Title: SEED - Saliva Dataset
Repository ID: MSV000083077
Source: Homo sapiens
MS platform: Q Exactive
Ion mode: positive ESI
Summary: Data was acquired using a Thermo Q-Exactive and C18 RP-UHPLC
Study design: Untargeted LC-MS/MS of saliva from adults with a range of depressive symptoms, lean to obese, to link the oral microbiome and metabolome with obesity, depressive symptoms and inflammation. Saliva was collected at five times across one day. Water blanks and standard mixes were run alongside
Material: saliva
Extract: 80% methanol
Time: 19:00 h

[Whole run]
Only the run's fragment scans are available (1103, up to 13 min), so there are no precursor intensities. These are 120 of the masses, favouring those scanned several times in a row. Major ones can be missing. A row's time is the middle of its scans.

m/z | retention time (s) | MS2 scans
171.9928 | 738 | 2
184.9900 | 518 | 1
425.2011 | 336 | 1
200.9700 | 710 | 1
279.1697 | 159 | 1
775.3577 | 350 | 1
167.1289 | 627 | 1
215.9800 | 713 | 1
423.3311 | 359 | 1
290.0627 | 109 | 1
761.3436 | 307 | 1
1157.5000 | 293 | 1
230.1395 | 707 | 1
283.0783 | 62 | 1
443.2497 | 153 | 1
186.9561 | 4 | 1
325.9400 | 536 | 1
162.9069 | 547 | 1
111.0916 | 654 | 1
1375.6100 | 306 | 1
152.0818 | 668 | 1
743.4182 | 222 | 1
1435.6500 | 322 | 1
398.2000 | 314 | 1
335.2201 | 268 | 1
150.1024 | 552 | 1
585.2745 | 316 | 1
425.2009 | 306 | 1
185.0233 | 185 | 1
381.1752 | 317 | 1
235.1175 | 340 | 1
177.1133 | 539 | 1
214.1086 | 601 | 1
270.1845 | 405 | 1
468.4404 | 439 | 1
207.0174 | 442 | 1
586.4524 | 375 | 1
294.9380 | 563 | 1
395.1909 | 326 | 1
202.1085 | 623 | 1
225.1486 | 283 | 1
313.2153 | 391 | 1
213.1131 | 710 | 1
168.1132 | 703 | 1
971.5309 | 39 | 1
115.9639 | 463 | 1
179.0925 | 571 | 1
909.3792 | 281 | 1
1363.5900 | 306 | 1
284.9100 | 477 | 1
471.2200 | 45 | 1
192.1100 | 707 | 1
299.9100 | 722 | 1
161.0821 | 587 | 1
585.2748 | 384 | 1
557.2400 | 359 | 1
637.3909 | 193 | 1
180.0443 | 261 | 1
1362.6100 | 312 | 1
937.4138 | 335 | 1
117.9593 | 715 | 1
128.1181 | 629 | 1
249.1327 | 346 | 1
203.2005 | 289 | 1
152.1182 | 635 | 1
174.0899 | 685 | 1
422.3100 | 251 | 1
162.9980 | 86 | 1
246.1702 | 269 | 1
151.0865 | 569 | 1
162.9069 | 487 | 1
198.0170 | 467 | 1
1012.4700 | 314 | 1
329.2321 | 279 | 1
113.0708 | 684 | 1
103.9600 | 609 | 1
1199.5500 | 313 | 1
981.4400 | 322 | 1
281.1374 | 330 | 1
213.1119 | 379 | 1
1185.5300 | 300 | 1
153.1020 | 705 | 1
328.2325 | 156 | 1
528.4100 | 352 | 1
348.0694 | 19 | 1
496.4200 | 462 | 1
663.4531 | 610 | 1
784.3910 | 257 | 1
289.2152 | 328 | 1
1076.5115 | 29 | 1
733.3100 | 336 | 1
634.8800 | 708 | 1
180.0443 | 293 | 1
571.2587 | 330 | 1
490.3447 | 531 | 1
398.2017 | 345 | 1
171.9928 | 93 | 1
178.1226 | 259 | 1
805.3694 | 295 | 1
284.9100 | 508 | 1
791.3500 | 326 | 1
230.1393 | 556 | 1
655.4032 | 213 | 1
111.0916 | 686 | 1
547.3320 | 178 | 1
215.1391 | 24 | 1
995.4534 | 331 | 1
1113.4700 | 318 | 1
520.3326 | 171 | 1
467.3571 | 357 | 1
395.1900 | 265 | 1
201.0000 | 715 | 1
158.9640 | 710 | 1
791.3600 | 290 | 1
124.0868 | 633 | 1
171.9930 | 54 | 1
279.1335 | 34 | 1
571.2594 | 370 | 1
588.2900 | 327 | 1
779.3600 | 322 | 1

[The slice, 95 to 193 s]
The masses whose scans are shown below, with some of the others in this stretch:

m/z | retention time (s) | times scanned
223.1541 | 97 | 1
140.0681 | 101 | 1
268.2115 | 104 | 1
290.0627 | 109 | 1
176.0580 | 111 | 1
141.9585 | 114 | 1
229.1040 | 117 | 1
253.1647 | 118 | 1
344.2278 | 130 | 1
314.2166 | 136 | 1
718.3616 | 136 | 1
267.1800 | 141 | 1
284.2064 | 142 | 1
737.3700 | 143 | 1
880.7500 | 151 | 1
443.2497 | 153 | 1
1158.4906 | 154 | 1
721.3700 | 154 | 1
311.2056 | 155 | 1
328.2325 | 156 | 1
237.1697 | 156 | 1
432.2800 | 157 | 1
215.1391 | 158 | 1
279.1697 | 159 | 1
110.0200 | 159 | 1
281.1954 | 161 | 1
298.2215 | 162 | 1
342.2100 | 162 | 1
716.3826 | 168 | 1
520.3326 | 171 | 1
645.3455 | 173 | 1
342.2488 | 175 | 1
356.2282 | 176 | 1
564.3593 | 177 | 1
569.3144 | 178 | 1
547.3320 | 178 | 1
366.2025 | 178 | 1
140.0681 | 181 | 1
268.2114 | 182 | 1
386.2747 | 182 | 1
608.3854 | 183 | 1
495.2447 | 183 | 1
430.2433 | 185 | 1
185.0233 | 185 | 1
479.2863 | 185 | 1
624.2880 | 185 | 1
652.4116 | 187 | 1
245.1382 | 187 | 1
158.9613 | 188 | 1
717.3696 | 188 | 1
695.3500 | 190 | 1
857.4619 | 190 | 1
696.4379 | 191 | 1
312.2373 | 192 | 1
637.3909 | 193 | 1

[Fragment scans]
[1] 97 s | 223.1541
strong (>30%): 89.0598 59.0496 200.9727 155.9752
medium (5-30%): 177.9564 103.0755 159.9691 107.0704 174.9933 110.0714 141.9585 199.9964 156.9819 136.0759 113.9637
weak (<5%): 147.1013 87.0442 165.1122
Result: Ion C10H23O5+, likely [M+H]+ of C10H22O5; structure open. Class: Organooxygen compounds.
Peak formulas, by exact mass:
- 59.0496 = C3H7O+ (loss of C7H16O4)
- 87.0442 = C4H7O2+
- 89.0598 = C4H9O2+ (loss of C6H14O3)
- 103.0755 = C5H11O2+ (loss of C5H12O3)
- 107.0704 = C4H11O3+ (loss of C6H12O2)
- 147.1013 = C7H15O3+ (loss of C3H8O2)
- 165.1122 = C7H17O4+ (loss of C3H6O)
Structure candidates for C10H22O5 [M+H]+, most likely first:
- 2-[2-[2-(2-hydroxyethoxy)ethoxy]propoxy]propan-1-ol, CC(CO)OCC(C)OCCOCCO (0.23)
- CC(O)COC(C)COCCOCCO (in silico) (0.08)
- none of these (0.69)

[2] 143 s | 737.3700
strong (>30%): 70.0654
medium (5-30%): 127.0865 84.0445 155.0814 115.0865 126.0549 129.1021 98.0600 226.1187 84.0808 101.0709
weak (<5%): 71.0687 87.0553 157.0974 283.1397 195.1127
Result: By mass alone: 115.0865 C5H11N2O+, 101.0709 C4H9N2O+, 84.0808 C5H10N+, 84.0445 C4H6NO+, 70.0654 C4H8N+. No confident formula. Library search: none.

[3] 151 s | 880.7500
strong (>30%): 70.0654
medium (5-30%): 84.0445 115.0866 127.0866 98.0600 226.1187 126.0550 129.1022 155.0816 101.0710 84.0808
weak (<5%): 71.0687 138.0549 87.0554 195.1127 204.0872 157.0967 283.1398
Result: By mass alone: 115.0866 C5H11N2O+, 101.0710 C4H9N2O+, 84.0808 C5H10N+, 84.0445 C4H6NO+, 70.0654 C4H8N+. No confident formula. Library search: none.

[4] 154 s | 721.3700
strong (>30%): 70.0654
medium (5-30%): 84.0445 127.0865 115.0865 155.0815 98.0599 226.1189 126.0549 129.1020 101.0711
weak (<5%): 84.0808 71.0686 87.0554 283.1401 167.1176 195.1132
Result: By mass alone: 115.0865 C5H11N2O+, 101.0711 C4H9N2O+, 84.0445 C4H6NO+, 70.0654 C4H8N+. No confident formula. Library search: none.

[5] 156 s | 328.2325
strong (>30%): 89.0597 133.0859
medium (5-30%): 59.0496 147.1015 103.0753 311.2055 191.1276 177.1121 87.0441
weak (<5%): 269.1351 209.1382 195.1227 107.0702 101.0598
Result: Ion C14H34NO7+, likely [M+NH4]+ of C14H30O7; structure open. Class: Organooxygen compounds.
Peak formulas, by exact mass:
- 59.0496 = C3H7O+
- 87.0441 = C4H7O2+
- 89.0597 = C4H9O2+
- 103.0753 = C5H11O2+
- 133.0859 = C6H13O3+
- 147.1015 = C7H15O3+
- 177.1121 = C8H17O4+
- 311.2055 = C14H31O7+ (loss of NH3)
Structure candidates for C14H30O7 [M+NH4]+, most likely first:
- OCCCOCCOCCOCCOCCOCCCO (0.10)
- OCCCOCCCOCCOCCOCCOCCO (in silico) (0.05)
- CC(O)COC(C)COCCOCCOCCOCCO (in silico) (0.04)
- none of these (0.81)

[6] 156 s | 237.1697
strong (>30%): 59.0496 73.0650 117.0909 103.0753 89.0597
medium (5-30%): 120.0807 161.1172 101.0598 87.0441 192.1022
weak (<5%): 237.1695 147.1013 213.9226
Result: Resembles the [M+H]+ spectrum of 2,5,8,11,14-Pentaoxahexadecan-16-ol (COCCOCCOCCOCCOCCO, m/z 253.1646); the precursor differs by -O. Ion C11H25O5+, neutral C11H24O5. Likely change: one oxygen fewer (a deoxy form). The formula is firmer than the structure.
Peak formulas, by exact mass:
- 59.0496 = C3H7O+ (loss of C8H18O4)
- 73.0650 = C4H9O+ (loss of C7H16O4)
- 87.0441 = C4H7O2+
- 89.0597 = C4H9O2+ (loss of C7H16O3)
- 103.0753 = C5H11O2+ (loss of C6H14O3)
- 117.0909 = C6H13O2+ (loss of C5H12O3)
- 147.1013 = C7H15O3+ (loss of C4H10O2)
- 161.1172 = C8H17O3+ (loss of C3H8O2)
- 237.1695 = C11H25O5+ (precursor)

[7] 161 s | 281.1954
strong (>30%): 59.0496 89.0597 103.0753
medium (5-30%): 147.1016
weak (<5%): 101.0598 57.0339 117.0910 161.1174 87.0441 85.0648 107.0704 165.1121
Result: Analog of 2,5,8,11,14-Pentaoxahexadecan-16-ol (COCCOCCOCCOCCOCCO); mass difference +28.0313, +C2H4. Ion C13H29O6+, neutral C13H28O6. The scaffold is a hypothesis.
Peak formulas, by exact mass:
- 59.0496 = C3H7O+
- 87.0441 = C4H7O2+
- 89.0597 = C4H9O2+ (loss of C9H20O4)
- 103.0753 = C5H11O2+ (loss of C8H18O4)
- 117.0910 = C6H13O2+ (loss of C7H16O4)
- 147.1016 = C7H15O3+ (loss of C6H14O3)
- 161.1174 = C8H17O3+ (loss of C5H12O3)

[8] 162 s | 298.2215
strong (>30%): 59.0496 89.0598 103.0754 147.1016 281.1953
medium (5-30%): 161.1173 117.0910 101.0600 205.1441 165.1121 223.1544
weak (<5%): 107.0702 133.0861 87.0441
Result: Ion C13H32NO6+, likely [M+NH4]+ of C13H28O6; structure open. Class: Organooxygen compounds.
Peak formulas, by exact mass:
- 59.0496 = C3H7O+
- 89.0598 = C4H9O2+
- 101.0600 = C5H9O2+
- 103.0754 = C5H11O2+
- 117.0910 = C6H13O2+
- 147.1016 = C7H15O3+
- 161.1173 = C8H17O3+
- 165.1121 = C7H17O4+ (loss of C6H15NO2)
- 205.1441 = C10H21O4+
- 223.1544 = C10H23O5+ (loss of C3H9NO)
- 281.1953 = C13H29O6+ (loss of NH3)
Structure candidates for C13H28O6 [M+NH4]+, most likely first:
- COCCOCCCOCCOCCOCCOC (in silico) (0.09)
- OCCCOCCCOCCCOCCOCCO (in silico) (0.03)
- none of these (0.88)

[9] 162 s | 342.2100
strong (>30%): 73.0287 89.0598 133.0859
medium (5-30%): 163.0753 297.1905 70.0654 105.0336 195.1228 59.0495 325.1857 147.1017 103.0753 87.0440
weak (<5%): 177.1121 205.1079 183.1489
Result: [M+NH4]+ of C14H28O8; best candidate, uncertain: COCCOCCOCCOCCOCCOCCOC=O.
Peak formulas, by exact mass:
- 59.0495 = C3H7O+
- 73.0287 = C3H5O2+
- 87.0440 = C4H7O2+
- 89.0598 = C4H9O2+
- 103.0753 = C5H11O2+
- 105.0336 = C7H5O+
- 133.0859 = C6H13O3+
- 147.1017 = C7H15O3+ (loss of C7H17NO5)
- 163.0753 = C10H11O2+
- 177.1121 = C8H17O4+ (loss of C6H15NO4)
- 195.1228 = C8H19O5+ (loss of C6H13NO3)
- 297.1905 = C13H29O7+ (loss of CH3NO)
- 325.1857 = C14H29O8+ (loss of NH3)
Structure candidates for C14H28O8 [M+NH4]+, most likely first:
- COCCOCCOCCOCCOCCOCCOC=O (0.52)
- formylmethyl hexaethylene glycol, O=CCOCCOCCOCCOCCOCCOCCO (0.04)
- none of these (0.44)

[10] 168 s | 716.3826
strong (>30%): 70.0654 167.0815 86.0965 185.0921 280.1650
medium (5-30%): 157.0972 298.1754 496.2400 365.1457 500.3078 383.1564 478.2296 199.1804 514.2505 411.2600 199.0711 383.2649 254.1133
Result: Ion C31H54N7O12+, likely [M+H]+ of C31H53N7O12; structure open. Class: Polypeptides.
Peak formulas, by exact mass:
- 70.0654 = C4H8N+
- 86.0965 = C5H12N+
- 157.0972 = C7H13N2O2+
- 167.0815 = C8H11N2O2+
- 185.0921 = C8H13N2O3+
- 199.0711 = C8H11N2O4+
- 199.1804 = C11H23N2O+
- 280.1650 = C14H22N3O3+
- 298.1754 = C14H24N3O4+
- 514.2505 = C22H36N5O9+

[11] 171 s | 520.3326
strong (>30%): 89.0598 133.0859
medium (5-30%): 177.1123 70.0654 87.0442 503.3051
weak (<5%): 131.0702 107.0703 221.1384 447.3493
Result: The ion is C22H50NO12+. Class: Organooxygen compounds.
Peak formulas, by exact mass:
- 87.0442 = C4H7O2+
- 89.0598 = C4H9O2+
- 133.0859 = C6H13O3+
- 177.1123 = C8H17O4+
- 503.3051 = C22H47O12+ (loss of NH3)

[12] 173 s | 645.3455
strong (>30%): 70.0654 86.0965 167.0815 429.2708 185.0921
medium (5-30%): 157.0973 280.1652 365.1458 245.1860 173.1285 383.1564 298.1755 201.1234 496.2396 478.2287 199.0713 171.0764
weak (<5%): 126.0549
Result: Ion C28H49N6O11+, likely [M+H]+ of C28H48N6O11; structure open. Class: Polypeptides.
Peak formulas, by exact mass:
- 70.0654 = C4H8N+
- 86.0965 = C5H12N+
- 126.0549 = C6H8NO2+
- 157.0973 = C7H13N2O2+
- 167.0815 = C8H11N2O2+
- 171.0764 = C7H11N2O3+
- 173.1285 = C8H17N2O2+
- 185.0921 = C8H13N2O3+
- 199.0713 = C8H11N2O4+
- 201.1234 = C9H17N2O3+
- 245.1860 = C12H25N2O3+
- 280.1652 = C14H22N3O3+
- 298.1755 = C14H24N3O4+
- 478.2287 = C21H36NO11+ (loss of C7H13N5)
- 496.2396 = C22H34N5O8+ (loss of C6H15NO3)

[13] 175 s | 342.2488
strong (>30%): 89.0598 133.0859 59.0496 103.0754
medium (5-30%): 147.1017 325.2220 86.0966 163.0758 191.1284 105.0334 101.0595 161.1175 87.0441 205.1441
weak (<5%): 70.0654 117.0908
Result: Ion C15H36NO7+, likely [M+NH4]+ of C15H32O7; structure open. Class: Organooxygen compounds.
Peak formulas, by exact mass:
- 59.0496 = C3H7O+
- 87.0441 = C4H7O2+
- 89.0598 = C4H9O2+
- 101.0595 = C5H9O2+
- 103.0754 = C5H11O2+
- 105.0334 = C7H5O+
- 133.0859 = C6H13O3+
- 147.1017 = C7H15O3+
- 161.1175 = C8H17O3+
- 163.0758 = C10H11O2+
- 325.2220 = C15H33O7+ (loss of NH3)
Structure candidates for C15H32O7 [M+NH4]+, most likely first:
- CCOCCOCCOCCOCCOCCOCCOC (0.11)
- COCCOCCCOCCOCCOCCOCCOC (in silico) (0.08)
- OCCCOCCCOCCCOCCOCCOCCO (in silico) (0.03)
- none of these (0.78)

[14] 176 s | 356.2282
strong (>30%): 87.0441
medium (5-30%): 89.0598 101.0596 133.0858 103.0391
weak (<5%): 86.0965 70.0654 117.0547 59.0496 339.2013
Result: Ion C15H34NO8+, likely [M+NH4]+ of C15H30O8; structure open.
Peak formulas, by exact mass:
- 59.0496 = C3H7O+
- 87.0441 = C4H7O2+
- 89.0598 = C4H9O2+
- 101.0596 = C5H9O2+
- 103.0391 = C4H7O3+
- 117.0547 = C5H9O3+
- 133.0858 = C6H13O3+

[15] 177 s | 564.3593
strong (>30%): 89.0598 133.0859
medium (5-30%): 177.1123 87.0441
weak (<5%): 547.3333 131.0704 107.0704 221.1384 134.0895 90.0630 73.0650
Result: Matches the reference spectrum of dodecaethylene glycol. Formula C24H50O13, ion [M+NH4]+, structure OCCOCCOCCOCCOCCOCCOCCOCCOCCOCCOCCOCCO. Class: Organic oxygen compounds / Organooxygen compounds.
Peak formulas, by exact mass:
- 73.0650 = C4H9O+
- 87.0441 = C4H7O2+
- 89.0598 = C4H9O2+ (piece *CCOCCO)
- 131.0704 = C6H11O3+
- 133.0859 = C6H13O3+ (piece *CCOCCOCCO)
- 177.1123 = C8H17O4+ (piece *CCOCCOCCOCCO)
- 221.1384 = C10H21O5+ (piece *CCOCCOCCOCCOCCO)
- 547.3333 = C24H51O13+ (loss of NH3)

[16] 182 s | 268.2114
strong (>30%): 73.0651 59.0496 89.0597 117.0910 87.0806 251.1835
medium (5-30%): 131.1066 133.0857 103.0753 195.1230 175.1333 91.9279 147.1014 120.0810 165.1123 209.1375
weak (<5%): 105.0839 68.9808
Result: Ion C12H30NO5+, likely [M+NH4]+ of C12H26O5; structure open. Class: Organooxygen compounds.
Peak formulas, by exact mass:
- 59.0496 = C3H7O+
- 73.0651 = C4H9O+
- 87.0806 = C5H11O+
- 89.0597 = C4H9O2+
- 103.0753 = C5H11O2+
- 117.0910 = C6H13O2+
- 131.1066 = C7H15O2+
- 133.0857 = C6H13O3+
- 147.1014 = C7H15O3+
- 165.1123 = C7H17O4+ (loss of C5H13NO)
- 175.1333 = C9H19O3+
- 195.1230 = C8H19O5+ (loss of C4H11N)
- 209.1375 = C9H21O5+ (loss of C3H9N)

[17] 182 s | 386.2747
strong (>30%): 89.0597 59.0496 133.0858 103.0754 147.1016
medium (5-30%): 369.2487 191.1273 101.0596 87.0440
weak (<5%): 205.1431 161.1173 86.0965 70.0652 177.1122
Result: Ion C17H40NO8+, likely [M+NH4]+ of C17H36O8; structure open.
Peak formulas, by exact mass:
- 59.0496 = C3H7O+
- 87.0440 = C4H7O2+
- 89.0597 = C4H9O2+
- 101.0596 = C5H9O2+
- 103.0754 = C5H11O2+
- 133.0858 = C6H13O3+
- 147.1016 = C7H15O3+
- 161.1173 = C8H17O3+
- 191.1273 = C9H19O4+
- 205.1431 = C10H21O4+
- 369.2487 = C17H37O8+ (loss of NH3)

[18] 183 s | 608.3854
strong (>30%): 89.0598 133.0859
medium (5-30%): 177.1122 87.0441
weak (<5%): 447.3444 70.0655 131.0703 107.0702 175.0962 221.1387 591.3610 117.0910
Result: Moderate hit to HO-PEG13-OH, OCCOCCOCCOCCOCCOCCOCCOCCOCCOCCOCCOCCOCCO; C26H54O14 as [M+NH4]+. The formula is firmer than the structure.
Peak formulas, by exact mass:
- 87.0441 = C4H7O2+
- 89.0598 = C4H9O2+
- 117.0910 = C6H13O2+
- 133.0859 = C6H13O3+
- 177.1122 = C8H17O4+
- 221.1387 = C10H21O5+

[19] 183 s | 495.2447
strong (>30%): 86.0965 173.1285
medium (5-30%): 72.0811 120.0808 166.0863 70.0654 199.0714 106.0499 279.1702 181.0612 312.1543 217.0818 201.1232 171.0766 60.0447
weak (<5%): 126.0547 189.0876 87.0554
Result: Ion C23H35N4O8+, likely [M+H]+ of C23H34N4O8; structure open. Class: Polypeptides.
Peak formulas, by exact mass:
- 60.0447 = C2H6NO+
- 70.0654 = C4H8N+
- 72.0811 = C4H10N+
- 86.0965 = C5H12N+
- 106.0499 = C3H8NO3+
- 120.0808 = C8H10N+
- 126.0547 = C6H8NO2+
- 166.0863 = C9H12NO2+
- 171.0766 = C7H11N2O3+
- 173.1285 = C8H17N2O2+
- 181.0612 = C8H9N2O3+
- 189.0876 = C7H13N2O4+
- 199.0714 = C8H11N2O4+
- 201.1232 = C9H17N2O3+
- 217.0818 = C8H13N2O5+
- 279.1702 = C15H23N2O3+
- 312.1543 = C14H22N3O5+ (loss of C9H13NO3)
Structure candidates for C23H34N4O8 [M+H]+, most likely first:
- CC(C)CC(NC(=O)C(CO)NC(=O)C(N)CCC(=O)O)C(=O)NC(Cc1ccccc1)C(=O)O (in silico) (0.20)
- none of these (0.80)

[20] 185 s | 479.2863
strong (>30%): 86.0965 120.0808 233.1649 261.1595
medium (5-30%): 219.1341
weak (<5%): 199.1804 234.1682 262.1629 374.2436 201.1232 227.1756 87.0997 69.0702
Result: The ion is C24H39N4O6+. Class: Polypeptides.
Peak formulas, by exact mass:
- 86.0965 = C5H12N+
- 120.0808 = C8H10N+
- 199.1804 = C11H23N2O+
- 219.1341 = C9H19N2O4+
- 233.1649 = C14H21N2O+
- 261.1595 = C15H21N2O2+

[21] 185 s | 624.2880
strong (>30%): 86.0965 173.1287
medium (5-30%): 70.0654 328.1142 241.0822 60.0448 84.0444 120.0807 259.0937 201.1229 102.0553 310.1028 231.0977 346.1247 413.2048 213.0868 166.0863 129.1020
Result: Ion C28H42N5O11+, likely [M+H]+ of C28H41N5O11; structure open.
Peak formulas, by exact mass:
- 60.0448 = C2H6NO+
- 70.0654 = C4H8N+
- 84.0444 = C4H6NO+
- 86.0965 = C5H12N+
- 102.0553 = C4H8NO2+
- 120.0807 = C8H10N+
- 129.1020 = C6H13N2O+
- 166.0863 = C9H12NO2+
- 173.1287 = C8H17N2O2+
- 201.1229 = C9H17N2O3+
- 213.0868 = C9H13N2O4+
- 231.0977 = C9H15N2O5+
- 241.0822 = C10H13N2O5+
- 259.0937 = C10H15N2O6+
- 310.1028 = C13H16N3O6+
- 346.1247 = C13H20N3O8+
Structure candidates for C28H41N5O11 [M+H]+, most likely first:
- CC(C)CC(NC(=O)C(CO)NC(=O)C(CCC(=O)O)NC(=O)C(N)CCC(=O)O)C(=O)NC(Cc1ccccc1)C(=O)O (in silico) (0.10)
- none of these (0.90)

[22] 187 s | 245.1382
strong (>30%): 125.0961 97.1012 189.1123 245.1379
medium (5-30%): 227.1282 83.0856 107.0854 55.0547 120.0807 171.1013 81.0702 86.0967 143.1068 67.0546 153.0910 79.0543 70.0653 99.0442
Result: The ion is C12H21O5+.
Peak formulas, by exact mass:
- 55.0547 = C4H7+ (loss of C8H14O5)
- 67.0546 = C5H7+ (loss of C7H14O5)
- 79.0543 = C6H7+ (loss of C6H14O5)
- 81.0702 = C6H9+ (loss of C6H12O5)
- 83.0856 = C6H11+ (loss of C6H10O5)
- 97.1012 = C7H13+ (loss of C5H8O5)
- 99.0442 = C5H7O2+ (loss of C7H14O3)
- 107.0854 = C8H11+ (loss of C4H10O5)
- 125.0961 = C8H13O+ (loss of C4H8O4)
- 143.1068 = C8H15O2+ (loss of C4H6O3)
- 153.0910 = C9H13O2+ (loss of C3H8O3)
- 171.1013 = C9H15O3+ (loss of C3H6O2)
- 189.1123 = C9H17O4+ (loss of C3H4O)
- 227.1282 = C12H19O4+ (loss of H2O)
- 245.1379 = C12H21O5+ (precursor)

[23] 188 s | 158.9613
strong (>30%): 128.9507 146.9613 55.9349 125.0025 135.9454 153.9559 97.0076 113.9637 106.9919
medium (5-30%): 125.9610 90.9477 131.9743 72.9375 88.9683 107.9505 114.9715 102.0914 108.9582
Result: Reads as salt cluster ion.

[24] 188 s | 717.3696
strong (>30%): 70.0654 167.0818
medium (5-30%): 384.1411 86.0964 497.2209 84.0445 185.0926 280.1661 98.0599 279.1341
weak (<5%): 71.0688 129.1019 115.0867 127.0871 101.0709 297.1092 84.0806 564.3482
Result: By mass alone: 86.0964 C5H12N+, 84.0445 C4H6NO+, 70.0654 C4H8N+. No confident formula. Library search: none.

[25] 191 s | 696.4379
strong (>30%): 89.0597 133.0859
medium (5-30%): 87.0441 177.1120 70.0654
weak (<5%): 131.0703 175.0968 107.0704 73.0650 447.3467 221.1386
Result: Likely HO-PEG15-OH, OCCOCCOCCOCCOCCOCCOCCOCCOCCOCCOCCOCCOCCOCCOCCO (C30H62O16, [M+NH4]+). Class: Organooxygen compounds.
Peak formulas, by exact mass:
- 87.0441 = C4H7O2+
- 89.0597 = C4H9O2+ (piece *CCOCCO)
- 131.0703 = C6H11O3+
- 133.0859 = C6H13O3+ (piece *CCOCCOCCO)
- 177.1120 = C8H17O4+ (piece *CCOCCOCCOCCO)
Structure candidates for C30H62O16 [M+NH4]+, most likely first:
- HO-PEG15-OH, OCCOCCOCCOCCOCCOCCOCCOCCOCCOCCOCCOCCOCCOCCOCCO (0.89)
- none of these (0.11)

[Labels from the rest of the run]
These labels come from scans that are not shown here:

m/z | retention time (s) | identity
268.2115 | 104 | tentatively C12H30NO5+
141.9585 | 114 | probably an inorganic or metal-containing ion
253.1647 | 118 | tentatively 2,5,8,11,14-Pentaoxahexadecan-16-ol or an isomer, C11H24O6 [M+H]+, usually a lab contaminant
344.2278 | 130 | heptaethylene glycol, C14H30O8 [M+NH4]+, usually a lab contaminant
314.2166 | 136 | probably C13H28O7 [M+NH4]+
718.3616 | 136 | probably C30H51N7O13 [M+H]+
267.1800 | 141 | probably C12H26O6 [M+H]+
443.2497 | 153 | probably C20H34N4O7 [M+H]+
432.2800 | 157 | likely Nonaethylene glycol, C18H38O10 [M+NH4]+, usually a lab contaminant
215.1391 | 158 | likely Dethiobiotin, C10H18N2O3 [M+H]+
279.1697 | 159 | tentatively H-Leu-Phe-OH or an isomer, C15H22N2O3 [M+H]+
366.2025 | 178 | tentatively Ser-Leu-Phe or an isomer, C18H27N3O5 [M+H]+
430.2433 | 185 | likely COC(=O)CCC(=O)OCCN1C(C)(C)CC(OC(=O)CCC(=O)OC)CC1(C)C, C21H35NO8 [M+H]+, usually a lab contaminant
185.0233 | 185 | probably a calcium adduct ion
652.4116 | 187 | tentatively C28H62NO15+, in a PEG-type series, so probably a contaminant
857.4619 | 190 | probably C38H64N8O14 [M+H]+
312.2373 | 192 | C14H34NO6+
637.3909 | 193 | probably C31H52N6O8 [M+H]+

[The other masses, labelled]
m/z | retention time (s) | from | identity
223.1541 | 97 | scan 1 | probably C10H22O5 [M+H]+
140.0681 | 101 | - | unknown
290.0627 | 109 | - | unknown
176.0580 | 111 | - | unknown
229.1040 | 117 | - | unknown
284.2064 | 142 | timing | probably [M+NH4]+ of the molecule that gives 267.1800 (C12H26O6)
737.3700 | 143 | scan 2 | unknown
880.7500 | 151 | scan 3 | unknown
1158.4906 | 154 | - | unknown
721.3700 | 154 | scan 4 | unknown
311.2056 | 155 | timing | probably [M+H]+ of the molecule that gives 328.2325 (C14H30O7)
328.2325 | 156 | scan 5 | probably C14H30O7 [M+NH4]+
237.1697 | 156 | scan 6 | probably C11H24O5 [M+H]+
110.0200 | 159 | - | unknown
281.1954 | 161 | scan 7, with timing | probably [M+H]+ of the molecule that gives 298.2215 (C13H28O6)
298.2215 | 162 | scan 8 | probably C13H28O6 [M+NH4]+
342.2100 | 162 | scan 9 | tentatively COCCOCCOCCOCCOCCOCCOC=O, C14H28O8 [M+NH4]+, usually a lab contaminant
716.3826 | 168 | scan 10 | probably C31H53N7O12 [M+H]+
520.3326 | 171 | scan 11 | C22H50NO12+, in a PEG-type series, so probably a contaminant
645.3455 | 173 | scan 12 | probably C28H48N6O11 [M+H]+
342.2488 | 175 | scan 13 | probably C15H32O7 [M+NH4]+
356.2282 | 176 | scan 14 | probably C15H30O8 [M+NH4]+
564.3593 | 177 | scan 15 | putatively dodecaethylene glycol, C24H50O13 [M+NH4]+, usually a lab contaminant
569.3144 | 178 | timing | probably [M+Na]+ of the molecule that gives 564.3593 (putatively dodecaethylene glycol), usually a lab contaminant
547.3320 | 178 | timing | probably [M+H]+ of the molecule that gives 564.3593 (putatively dodecaethylene glycol), usually a lab contaminant
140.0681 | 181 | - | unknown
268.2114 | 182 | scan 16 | probably C12H26O5 [M+NH4]+
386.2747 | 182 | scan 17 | probably C17H36O8 [M+NH4]+
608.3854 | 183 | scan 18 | tentatively HO-PEG13-OH or an isomer, C26H54O14 [M+NH4]+, usually a lab contaminant
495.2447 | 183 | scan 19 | probably C23H34N4O8 [M+H]+
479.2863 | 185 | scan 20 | C24H39N4O6+
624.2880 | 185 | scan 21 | probably C28H41N5O11 [M+H]+
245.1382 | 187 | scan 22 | C12H21O5+
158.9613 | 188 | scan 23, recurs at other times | probably a salt cluster ion (perhaps background, or a peak's tail)
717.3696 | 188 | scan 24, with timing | probably [M+K]+ of the molecule that gives 696.4379 (likely HO-PEG15-OH), usually a lab contaminant
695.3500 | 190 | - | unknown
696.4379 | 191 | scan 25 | likely HO-PEG15-OH, C30H62O16 [M+NH4]+, usually a lab contaminant

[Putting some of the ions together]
- At 141 s, 2 masses probably come from one molecule, C12H26O6: 267.1800 [M+H]+ and 284.2064 [M+NH4]+.
- At 156 s, 2 masses probably come from one molecule, C14H30O7: 328.2325 [M+NH4]+ and 311.2056 [M+H]+.
- At 162 s, 2 masses probably come from one molecule, C13H28O6: 298.2215 [M+NH4]+ and 281.1954 [M+H]+.
- At 177 s, 3 masses probably come from one molecule, putatively dodecaethylene glycol (C24H50O13), usually a lab contaminant: 564.3593 [M+NH4]+, 547.3320 [M+H]+ and 569.3144 [M+Na]+.
- At 191 s, 2 masses probably come from one molecule, likely HO-PEG15-OH (C30H62O16), usually a lab contaminant: 696.4379 [M+NH4]+ and 717.3696 [M+K]+.